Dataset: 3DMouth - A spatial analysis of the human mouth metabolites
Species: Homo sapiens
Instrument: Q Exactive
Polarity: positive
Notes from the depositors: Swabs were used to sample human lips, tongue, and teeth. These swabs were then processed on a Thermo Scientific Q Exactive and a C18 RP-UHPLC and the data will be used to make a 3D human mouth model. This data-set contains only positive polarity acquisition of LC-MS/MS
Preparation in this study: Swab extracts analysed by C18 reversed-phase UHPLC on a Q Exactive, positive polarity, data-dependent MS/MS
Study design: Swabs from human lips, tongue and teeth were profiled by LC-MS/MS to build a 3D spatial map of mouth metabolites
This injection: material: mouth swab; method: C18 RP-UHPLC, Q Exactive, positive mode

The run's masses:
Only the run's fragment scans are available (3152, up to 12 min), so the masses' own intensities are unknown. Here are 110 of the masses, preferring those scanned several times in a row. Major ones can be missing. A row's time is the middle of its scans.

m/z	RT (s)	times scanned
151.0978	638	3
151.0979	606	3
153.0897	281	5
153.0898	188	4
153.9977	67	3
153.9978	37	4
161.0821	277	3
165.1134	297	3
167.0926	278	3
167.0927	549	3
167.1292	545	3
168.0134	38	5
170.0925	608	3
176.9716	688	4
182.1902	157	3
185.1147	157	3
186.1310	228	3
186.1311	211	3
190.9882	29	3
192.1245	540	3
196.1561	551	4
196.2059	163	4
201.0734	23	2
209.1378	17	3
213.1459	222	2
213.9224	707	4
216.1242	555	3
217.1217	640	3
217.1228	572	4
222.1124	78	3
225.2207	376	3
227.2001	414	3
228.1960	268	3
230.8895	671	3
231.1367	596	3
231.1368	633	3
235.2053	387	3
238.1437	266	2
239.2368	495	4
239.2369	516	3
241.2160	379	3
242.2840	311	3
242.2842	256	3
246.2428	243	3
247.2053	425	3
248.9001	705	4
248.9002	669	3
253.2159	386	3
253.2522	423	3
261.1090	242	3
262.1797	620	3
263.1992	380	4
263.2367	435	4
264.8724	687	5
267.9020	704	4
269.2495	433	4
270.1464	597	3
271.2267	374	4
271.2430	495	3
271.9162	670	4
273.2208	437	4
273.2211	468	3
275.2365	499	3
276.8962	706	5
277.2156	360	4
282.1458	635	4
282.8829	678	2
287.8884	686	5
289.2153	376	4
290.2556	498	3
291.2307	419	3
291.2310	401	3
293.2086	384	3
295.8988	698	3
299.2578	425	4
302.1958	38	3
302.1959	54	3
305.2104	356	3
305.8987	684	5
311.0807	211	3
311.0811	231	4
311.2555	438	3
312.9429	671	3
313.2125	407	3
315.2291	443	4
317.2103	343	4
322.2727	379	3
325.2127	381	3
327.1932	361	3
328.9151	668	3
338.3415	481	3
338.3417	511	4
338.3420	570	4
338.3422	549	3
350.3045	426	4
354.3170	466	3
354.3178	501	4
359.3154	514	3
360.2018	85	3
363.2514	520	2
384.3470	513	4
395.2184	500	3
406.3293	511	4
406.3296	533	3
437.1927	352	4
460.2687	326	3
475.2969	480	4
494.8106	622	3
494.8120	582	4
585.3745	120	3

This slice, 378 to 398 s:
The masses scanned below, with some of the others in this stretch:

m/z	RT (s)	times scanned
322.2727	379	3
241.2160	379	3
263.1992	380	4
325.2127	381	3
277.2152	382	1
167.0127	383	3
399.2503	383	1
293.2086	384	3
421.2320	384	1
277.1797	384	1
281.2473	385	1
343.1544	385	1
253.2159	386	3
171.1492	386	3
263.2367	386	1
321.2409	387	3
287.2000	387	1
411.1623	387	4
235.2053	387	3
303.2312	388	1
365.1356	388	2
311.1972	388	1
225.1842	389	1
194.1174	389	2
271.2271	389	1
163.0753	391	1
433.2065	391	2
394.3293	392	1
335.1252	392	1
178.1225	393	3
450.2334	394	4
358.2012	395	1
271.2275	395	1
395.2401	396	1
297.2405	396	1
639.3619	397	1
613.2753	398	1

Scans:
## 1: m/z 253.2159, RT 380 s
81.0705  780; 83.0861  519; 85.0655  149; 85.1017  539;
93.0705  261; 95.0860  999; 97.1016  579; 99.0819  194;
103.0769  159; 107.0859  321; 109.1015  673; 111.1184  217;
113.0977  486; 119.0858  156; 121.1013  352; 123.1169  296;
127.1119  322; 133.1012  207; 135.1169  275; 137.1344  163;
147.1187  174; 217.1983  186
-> Ion formula C16H29O2+; adduct and structure open. Confidence 1.00.
Peak formulas, by exact mass: 81.0705 = C6H9+; 83.0861 = C6H11+; 85.0655 = C5H9O+; 85.1017 = C6H13+; 93.0705 = C7H9+; 95.0860 = C7H11+; 97.1016 = C7H13+; 107.0859 = C8H11+; 109.1015 = C8H13+; 119.0858 = C9H11+; 121.1013 = C9H13+; 123.1169 = C9H15+; 127.1119 = C8H15O+; 133.1012 = C10H13+; 135.1169 = C10H15+

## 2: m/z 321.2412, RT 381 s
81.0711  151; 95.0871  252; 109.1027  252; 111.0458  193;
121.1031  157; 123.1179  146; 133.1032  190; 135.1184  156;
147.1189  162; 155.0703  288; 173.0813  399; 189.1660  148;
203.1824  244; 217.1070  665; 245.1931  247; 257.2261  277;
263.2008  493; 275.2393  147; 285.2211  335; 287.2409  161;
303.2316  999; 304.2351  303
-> Mass differences fit H2O to 303.2316, 2 H2O to 285.2211, CH2O2 + H2O to 257.2261. Low-mass fragments fit 123.1179 C9H15+.

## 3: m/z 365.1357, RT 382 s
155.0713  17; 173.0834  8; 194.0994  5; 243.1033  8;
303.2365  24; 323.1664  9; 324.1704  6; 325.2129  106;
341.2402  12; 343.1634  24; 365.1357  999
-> Ion formula C20H22NaO5+; adduct and structure open. Another ion of the same compound would help confirm this.

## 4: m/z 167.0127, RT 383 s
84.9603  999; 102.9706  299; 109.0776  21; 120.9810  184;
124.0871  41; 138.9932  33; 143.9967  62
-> Reads as inorganic or metal-containing ion. Confidence 0.80.

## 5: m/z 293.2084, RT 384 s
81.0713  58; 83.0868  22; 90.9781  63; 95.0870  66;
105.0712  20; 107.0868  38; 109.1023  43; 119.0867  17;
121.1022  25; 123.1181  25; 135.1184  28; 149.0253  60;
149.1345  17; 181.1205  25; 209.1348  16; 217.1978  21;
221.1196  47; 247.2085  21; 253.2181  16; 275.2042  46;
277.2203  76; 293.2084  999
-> Ion formula C16H30NaO3+; adduct and structure open. Another ion of the same compound would help confirm this.

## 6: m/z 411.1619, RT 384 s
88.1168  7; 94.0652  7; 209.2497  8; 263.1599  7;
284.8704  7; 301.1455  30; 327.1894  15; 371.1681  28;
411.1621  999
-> Ion formula C18H28NaO9+; adduct and structure open. Another ion of the same compound would help confirm this.

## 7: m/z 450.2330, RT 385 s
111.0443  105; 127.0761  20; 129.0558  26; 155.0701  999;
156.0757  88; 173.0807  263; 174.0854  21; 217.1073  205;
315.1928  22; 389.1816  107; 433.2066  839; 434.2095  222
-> [M+NH4]+ of C20H32O10, probably 1,4,7,14,17,20-hexaoxacyclohexacosane-8,13,21,26-tetrone, O=C1CCCCC(=O)OCCOCCOC(=O)CCCCC(=O)OCCOCCO1. Confidence 0.73.
Possible structures for C20H32O10 [M+NH4]+ (probability): 1,4,7,14,17,20-hexaoxacyclohexacosane-8,13,21,26-tetrone, O=C1CCCCC(=O)OCCOCCOC(=O)CCCCC(=O)OCCOCCO1, p=0.73; something else, p=0.27
Peak formulas, by exact mass: 111.0443 = C6H7O2+; 155.0701 = C8H11O3+; 173.0807 = C8H13O4+; 217.1073 = C10H17O5+; 389.1816 = C18H29O9+ (C2H7NO lost)

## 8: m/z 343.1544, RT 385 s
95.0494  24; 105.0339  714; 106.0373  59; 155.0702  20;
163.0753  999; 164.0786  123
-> [M+H]+ of C20H22O5; best candidate, uncertain: Di(propylene glycol) dibenzoate, CC(COCC(C)OC(=O)c1ccccc1)OC(=O)c1ccccc1. Confidence 0.61.
Possible structures for C20H22O5 [M+H]+ (probability): Di(propylene glycol) dibenzoate, CC(COCC(C)OC(=O)c1ccccc1)OC(=O)c1ccccc1, p=0.61; 2-(2-benzoyloxypropoxy)propyl benzoate, CC(COC(=O)c1ccccc1)OCC(C)OC(=O)c1ccccc1, p=0.11; 3-(3-benzoyloxypropoxy)propyl benzoate, O=C(OCCCOCCCOC(=O)c1ccccc1)c1ccccc1, p=0.10; 2-(1-benzoyloxypropan-2-yloxy)propyl benzoate, CC(COC(=O)c1ccccc1)OC(C)COC(=O)c1ccccc1, p=0.09; something else, p=0.09
Peak formulas, by exact mass: 105.0339 = C7H5O+; 163.0753 = C10H11O2+

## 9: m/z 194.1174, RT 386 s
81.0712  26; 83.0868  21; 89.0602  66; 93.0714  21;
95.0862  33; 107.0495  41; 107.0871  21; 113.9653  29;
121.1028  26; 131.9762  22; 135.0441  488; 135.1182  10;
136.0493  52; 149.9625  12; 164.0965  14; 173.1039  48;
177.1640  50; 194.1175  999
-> Ion formula C11H16NO2+; adduct and structure open. This scan alone may not settle the call. Confidence 0.97.
Peak formulas, by exact mass: 81.0712 = C6H9+; 83.0868 = C6H11+; 95.0862 = C7H11+ (C4H5NO2 lost); 107.0495 = C7H7O+ (C4H9NO lost); 135.0441 = C8H7O2+ (C3H9N lost); 194.1175 = precursor

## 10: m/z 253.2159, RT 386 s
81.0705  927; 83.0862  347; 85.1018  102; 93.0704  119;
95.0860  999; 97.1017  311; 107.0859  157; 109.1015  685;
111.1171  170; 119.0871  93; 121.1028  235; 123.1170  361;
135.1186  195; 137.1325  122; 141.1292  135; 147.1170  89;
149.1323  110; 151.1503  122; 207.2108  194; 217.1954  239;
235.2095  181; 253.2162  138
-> Ion formula C16H29O2+; adduct and structure open. Confidence 1.00. Likely class: Fatty Acyls.
Peak formulas, by exact mass: 81.0705 = C6H9+; 83.0862 = C6H11+; 85.1018 = C6H13+; 93.0704 = C7H9+; 95.0860 = C7H11+; 97.1017 = C7H13+; 107.0859 = C8H11+; 109.1015 = C8H13+; 111.1171 = C8H15+; 123.1170 = C9H15+; 137.1325 = C10H17+; 149.1323 = C11H17+; 207.2108 = C15H27+ (CH2O2 lost); 217.1954 = C16H25+ (2 H2O lost); 253.2162 = precursor

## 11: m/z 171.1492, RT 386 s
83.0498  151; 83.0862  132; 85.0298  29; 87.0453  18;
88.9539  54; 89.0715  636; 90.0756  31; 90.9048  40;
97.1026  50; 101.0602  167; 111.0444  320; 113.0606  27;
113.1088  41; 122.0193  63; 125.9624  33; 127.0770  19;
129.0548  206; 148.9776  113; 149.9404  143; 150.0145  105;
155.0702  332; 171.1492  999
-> C9H19N2O+; most likely C9H18N2O as [M+H]+. No structure assigned.

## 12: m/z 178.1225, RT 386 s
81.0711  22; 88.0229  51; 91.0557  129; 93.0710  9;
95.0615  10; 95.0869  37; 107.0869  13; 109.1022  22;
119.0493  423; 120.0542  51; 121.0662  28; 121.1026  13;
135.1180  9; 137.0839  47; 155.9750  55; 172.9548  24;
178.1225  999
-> Ion formula C11H16NO+; adduct and structure open. Confidence 1.00.
Possible structures for C11H16NO [M]+ (probability): trimethyl(phenacyl)azanium, C[N+](C)(C)CC(=O)c1ccccc1, p=0.15; [(E)-2-(4-hydroxyphenyl)ethenyl]-trimethylazanium, C[N+](C)(C)C=Cc1ccc(O)cc1, p=0.05; trimethyl-(4-methylbenzoyl)azanium, Cc1ccc(C(=O)[N+](C)(C)C)cc1, p=0.03; something else, p=0.77
Peak formulas, by exact mass: 81.0711 = C6H9+ (C5H7NO lost); 109.1022 = C8H13+ (C3H3NO lost); 119.0493 = C8H7O+ (C3H9N lost); 121.0662 = C8H9O+ (C3H7N lost); 137.0839 = C8H11NO+•; 178.1225 = precursor

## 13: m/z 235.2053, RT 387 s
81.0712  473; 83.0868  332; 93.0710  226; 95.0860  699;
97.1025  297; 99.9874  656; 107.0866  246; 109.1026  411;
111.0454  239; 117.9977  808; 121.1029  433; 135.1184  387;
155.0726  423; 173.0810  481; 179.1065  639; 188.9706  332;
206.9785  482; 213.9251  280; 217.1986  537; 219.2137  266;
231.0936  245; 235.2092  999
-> Ion formula C16H27O+; adduct and structure open. This scan alone may not settle the call.

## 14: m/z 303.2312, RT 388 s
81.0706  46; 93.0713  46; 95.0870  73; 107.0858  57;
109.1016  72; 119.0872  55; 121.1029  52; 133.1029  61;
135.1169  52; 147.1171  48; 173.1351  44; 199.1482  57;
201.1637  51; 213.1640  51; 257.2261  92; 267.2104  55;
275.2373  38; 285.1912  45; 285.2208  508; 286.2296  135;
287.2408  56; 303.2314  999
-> Ion formula C20H31O2+; adduct and structure open.

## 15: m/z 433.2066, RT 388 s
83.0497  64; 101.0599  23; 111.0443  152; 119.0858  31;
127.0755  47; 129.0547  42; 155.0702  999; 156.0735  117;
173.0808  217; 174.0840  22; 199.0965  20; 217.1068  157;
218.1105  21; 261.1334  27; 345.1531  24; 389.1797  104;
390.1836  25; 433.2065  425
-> [M+H]+ of C20H32O10; best candidate, uncertain: 1,4,7,14,17,20-hexaoxacyclohexacosane-8,13,21,26-tetrone, O=C1CCCCC(=O)OCCOCCOC(=O)CCCCC(=O)OCCOCCO1. Confidence 0.67.
Possible structures for C20H32O10 [M+H]+ (probability): 1,4,7,14,17,20-hexaoxacyclohexacosane-8,13,21,26-tetrone, O=C1CCCCC(=O)OCCOCCOC(=O)CCCCC(=O)OCCOCCO1, p=0.67; something else, p=0.33
Peak formulas, by exact mass: 83.0497 = C5H7O+; 111.0443 = C6H7O2+; 127.0755 = C7H11O2+; 129.0547 = C6H9O3+; 155.0702 = C8H11O3+; 173.0808 = C8H13O4+; 433.2065 = precursor

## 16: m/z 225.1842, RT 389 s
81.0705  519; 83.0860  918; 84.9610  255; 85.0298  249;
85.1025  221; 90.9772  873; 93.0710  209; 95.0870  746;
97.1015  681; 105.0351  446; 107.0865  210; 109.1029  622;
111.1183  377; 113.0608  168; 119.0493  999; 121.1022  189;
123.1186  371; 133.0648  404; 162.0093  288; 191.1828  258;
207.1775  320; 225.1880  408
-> Ion formula C14H25O2+; adduct and structure open. May be an in-source fragment.

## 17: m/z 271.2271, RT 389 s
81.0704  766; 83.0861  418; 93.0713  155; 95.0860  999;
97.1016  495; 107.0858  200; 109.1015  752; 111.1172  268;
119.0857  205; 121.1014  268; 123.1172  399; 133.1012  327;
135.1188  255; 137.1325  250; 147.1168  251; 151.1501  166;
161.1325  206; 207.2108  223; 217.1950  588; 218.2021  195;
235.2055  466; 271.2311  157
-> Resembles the [M+H]+ spectrum of 8-hydroxy-8-(3-octyloxiran-2-yl)octanoic acid (CCCCCCCCC1OC1C(O)CCCCCCC(=O)O, m/z 315.2530); the precursor differs by -C2H4O. 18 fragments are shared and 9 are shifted. Ion C16H31O3+, neutral C16H30O3. The link is tentative.
Peak formulas, by exact mass: 81.0704 = C6H9+; 83.0861 = C6H11+; 95.0860 = C7H11+; 97.1016 = C7H13+; 107.0858 = C8H11+; 109.1015 = C8H13+; 111.1172 = C8H15+; 119.0857 = C9H11+; 121.1014 = C9H13+; 123.1172 = C9H15+; 137.1325 = C10H17+; 147.1168 = C11H15+; 207.2108 = C15H27+ (CH2O2 + H2O lost); 217.1950 = C16H25+ (3 H2O lost); 271.2311 = precursor

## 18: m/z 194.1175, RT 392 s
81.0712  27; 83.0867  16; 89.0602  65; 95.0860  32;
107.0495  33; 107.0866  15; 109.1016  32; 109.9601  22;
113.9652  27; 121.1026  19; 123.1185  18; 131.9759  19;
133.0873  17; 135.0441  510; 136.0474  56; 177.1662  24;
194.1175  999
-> Ion formula C11H16NO2+; adduct and structure open. Confidence 0.99.
Peak formulas, by exact mass: 81.0712 = C6H9+; 95.0860 = C7H11+ (C4H5NO2 lost); 107.0495 = C7H7O+ (C4H9NO lost); 109.1016 = C8H13+ (C3H3NO2 lost); 135.0441 = C8H7O2+ (C3H9N lost); 194.1175 = precursor

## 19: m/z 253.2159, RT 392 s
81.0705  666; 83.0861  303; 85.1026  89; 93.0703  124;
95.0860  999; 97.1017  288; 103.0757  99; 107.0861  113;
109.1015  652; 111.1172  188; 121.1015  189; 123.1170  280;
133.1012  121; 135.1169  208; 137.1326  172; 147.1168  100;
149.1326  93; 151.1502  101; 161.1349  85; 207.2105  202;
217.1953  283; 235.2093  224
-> Elutes with scan 17, and together they fit one molecule, C16H30O3, as [M+H]+ there and [M+H-H2O]+ here. So this ion is probably C16H29O2+.
Peak formulas, by exact mass: 81.0705 = C6H9+; 83.0861 = C6H11+; 93.0703 = C7H9+; 95.0860 = C7H11+; 97.1017 = C7H13+; 103.0757 = C5H11O2+; 107.0861 = C8H11+; 109.1015 = C8H13+; 111.1172 = C8H15+; 121.1015 = C9H13+; 123.1170 = C9H15+; 133.1012 = C10H13+; 135.1169 = C10H15+; 137.1326 = C10H17+; 149.1326 = C11H17+; 217.1953 = C16H25+ (2 H2O lost)

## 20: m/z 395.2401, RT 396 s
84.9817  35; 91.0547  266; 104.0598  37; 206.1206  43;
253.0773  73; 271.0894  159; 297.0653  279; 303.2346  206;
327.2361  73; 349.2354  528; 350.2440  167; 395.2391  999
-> Mass differences fit CH2O2 to 349.2354. Low-mass fragments fit 91.0547 C7H7+. Often a marker: 91.0547 (benzyl or tropylium); isomers are possible.

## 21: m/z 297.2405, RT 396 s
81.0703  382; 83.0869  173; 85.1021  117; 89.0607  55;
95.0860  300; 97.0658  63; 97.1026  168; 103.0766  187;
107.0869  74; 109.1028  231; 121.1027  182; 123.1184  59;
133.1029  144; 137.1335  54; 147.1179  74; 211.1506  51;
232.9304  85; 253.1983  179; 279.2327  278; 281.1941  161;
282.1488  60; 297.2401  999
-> Low-mass fragments fit 97.0658 C6H9O+, 95.0860 C7H11+, 89.0607 C4H9O2+, 85.1021 C6H13+, 81.0703 C6H9+.

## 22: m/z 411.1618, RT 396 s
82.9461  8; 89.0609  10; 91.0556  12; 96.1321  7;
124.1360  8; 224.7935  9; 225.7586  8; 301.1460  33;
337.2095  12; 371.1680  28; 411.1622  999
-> Ion formula probably C18H28NaO9+. Another ion of the same compound would help confirm this.

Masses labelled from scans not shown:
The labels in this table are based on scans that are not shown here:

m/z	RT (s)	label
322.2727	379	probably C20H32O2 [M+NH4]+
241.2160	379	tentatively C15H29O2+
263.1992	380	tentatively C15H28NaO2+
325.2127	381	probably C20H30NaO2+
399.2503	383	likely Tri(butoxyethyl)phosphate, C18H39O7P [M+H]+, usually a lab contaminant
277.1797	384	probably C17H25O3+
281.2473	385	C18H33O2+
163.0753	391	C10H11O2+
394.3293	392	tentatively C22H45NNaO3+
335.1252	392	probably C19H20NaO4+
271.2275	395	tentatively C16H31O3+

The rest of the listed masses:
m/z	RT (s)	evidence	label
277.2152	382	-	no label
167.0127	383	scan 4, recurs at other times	probably an inorganic or metal-containing ion (perhaps background, or a peak's tail)
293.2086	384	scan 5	probably C16H30NaO3+
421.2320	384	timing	probably [M+Na]+ of the molecule that gives 399.2503 (likely Tri(butoxyethyl)phosphate), usually a lab contaminant
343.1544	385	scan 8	tentatively Di(propylene glycol) dibenzoate, C20H22O5 [M+H]+, usually a lab contaminant
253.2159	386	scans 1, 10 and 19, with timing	probably [M+H-H2O]+ of the molecule that gives 271.2271 (C16H30O3)
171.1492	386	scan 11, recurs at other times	probably C9H18N2O [M+H]+ (perhaps background, or a peak's tail)
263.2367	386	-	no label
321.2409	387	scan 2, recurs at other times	no label (perhaps background, or a peak's tail)
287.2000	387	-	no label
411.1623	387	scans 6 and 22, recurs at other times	probably C18H28NaO9+ (perhaps background, or a peak's tail)
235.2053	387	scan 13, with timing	probably [M+H-2H2O]+ of the molecule that gives 271.2271 (C16H30O3)
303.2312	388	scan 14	probably C20H31O2+
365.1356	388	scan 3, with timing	probably [M+Na]+ of the molecule that gives 343.1544 (tentatively Di(propylene glycol) dibenzoate), usually a lab contaminant
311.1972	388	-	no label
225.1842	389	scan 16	probably C14H25O2+
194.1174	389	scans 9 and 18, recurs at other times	probably C11H16NO2+ (perhaps background, or a peak's tail)
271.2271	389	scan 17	probably C16H30O3 [M+H]+
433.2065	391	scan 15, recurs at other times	tentatively 1,4,7,14,17,20-hexaoxacyclohexacosane-8,13,21,26-tetrone, C20H32O10 [M+H]+, usually a lab contaminant (perhaps background, or a peak's tail)
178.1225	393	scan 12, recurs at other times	C11H16NO+ (perhaps background, or a peak's tail)
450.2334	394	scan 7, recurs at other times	likely 1,4,7,14,17,20-hexaoxacyclohexacosane-8,13,21,26-tetrone, C20H32O10 [M+NH4]+, usually a lab contaminant (perhaps background, or a peak's tail)
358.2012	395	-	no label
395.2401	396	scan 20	no label
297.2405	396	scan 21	no label
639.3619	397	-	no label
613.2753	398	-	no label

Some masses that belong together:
- At 383 s, 2 masses probably come from one molecule, likely Tri(butoxyethyl)phosphate (C18H39O7P), usually a lab contaminant: 399.2503 [M+H]+ and 421.2320 [M+Na]+.
- At 385 s, 2 masses probably come from one molecule, tentatively Di(propylene glycol) dibenzoate (C20H22O5), usually a lab contaminant: 343.1544 [M+H]+ and 365.1356 [M+Na]+.
- At 389 s, 3 masses probably come from one molecule, C16H30O3: 271.2271 [M+H]+, 253.2159 [M+H-H2O]+ and 235.2053 [M+H-2H2O]+.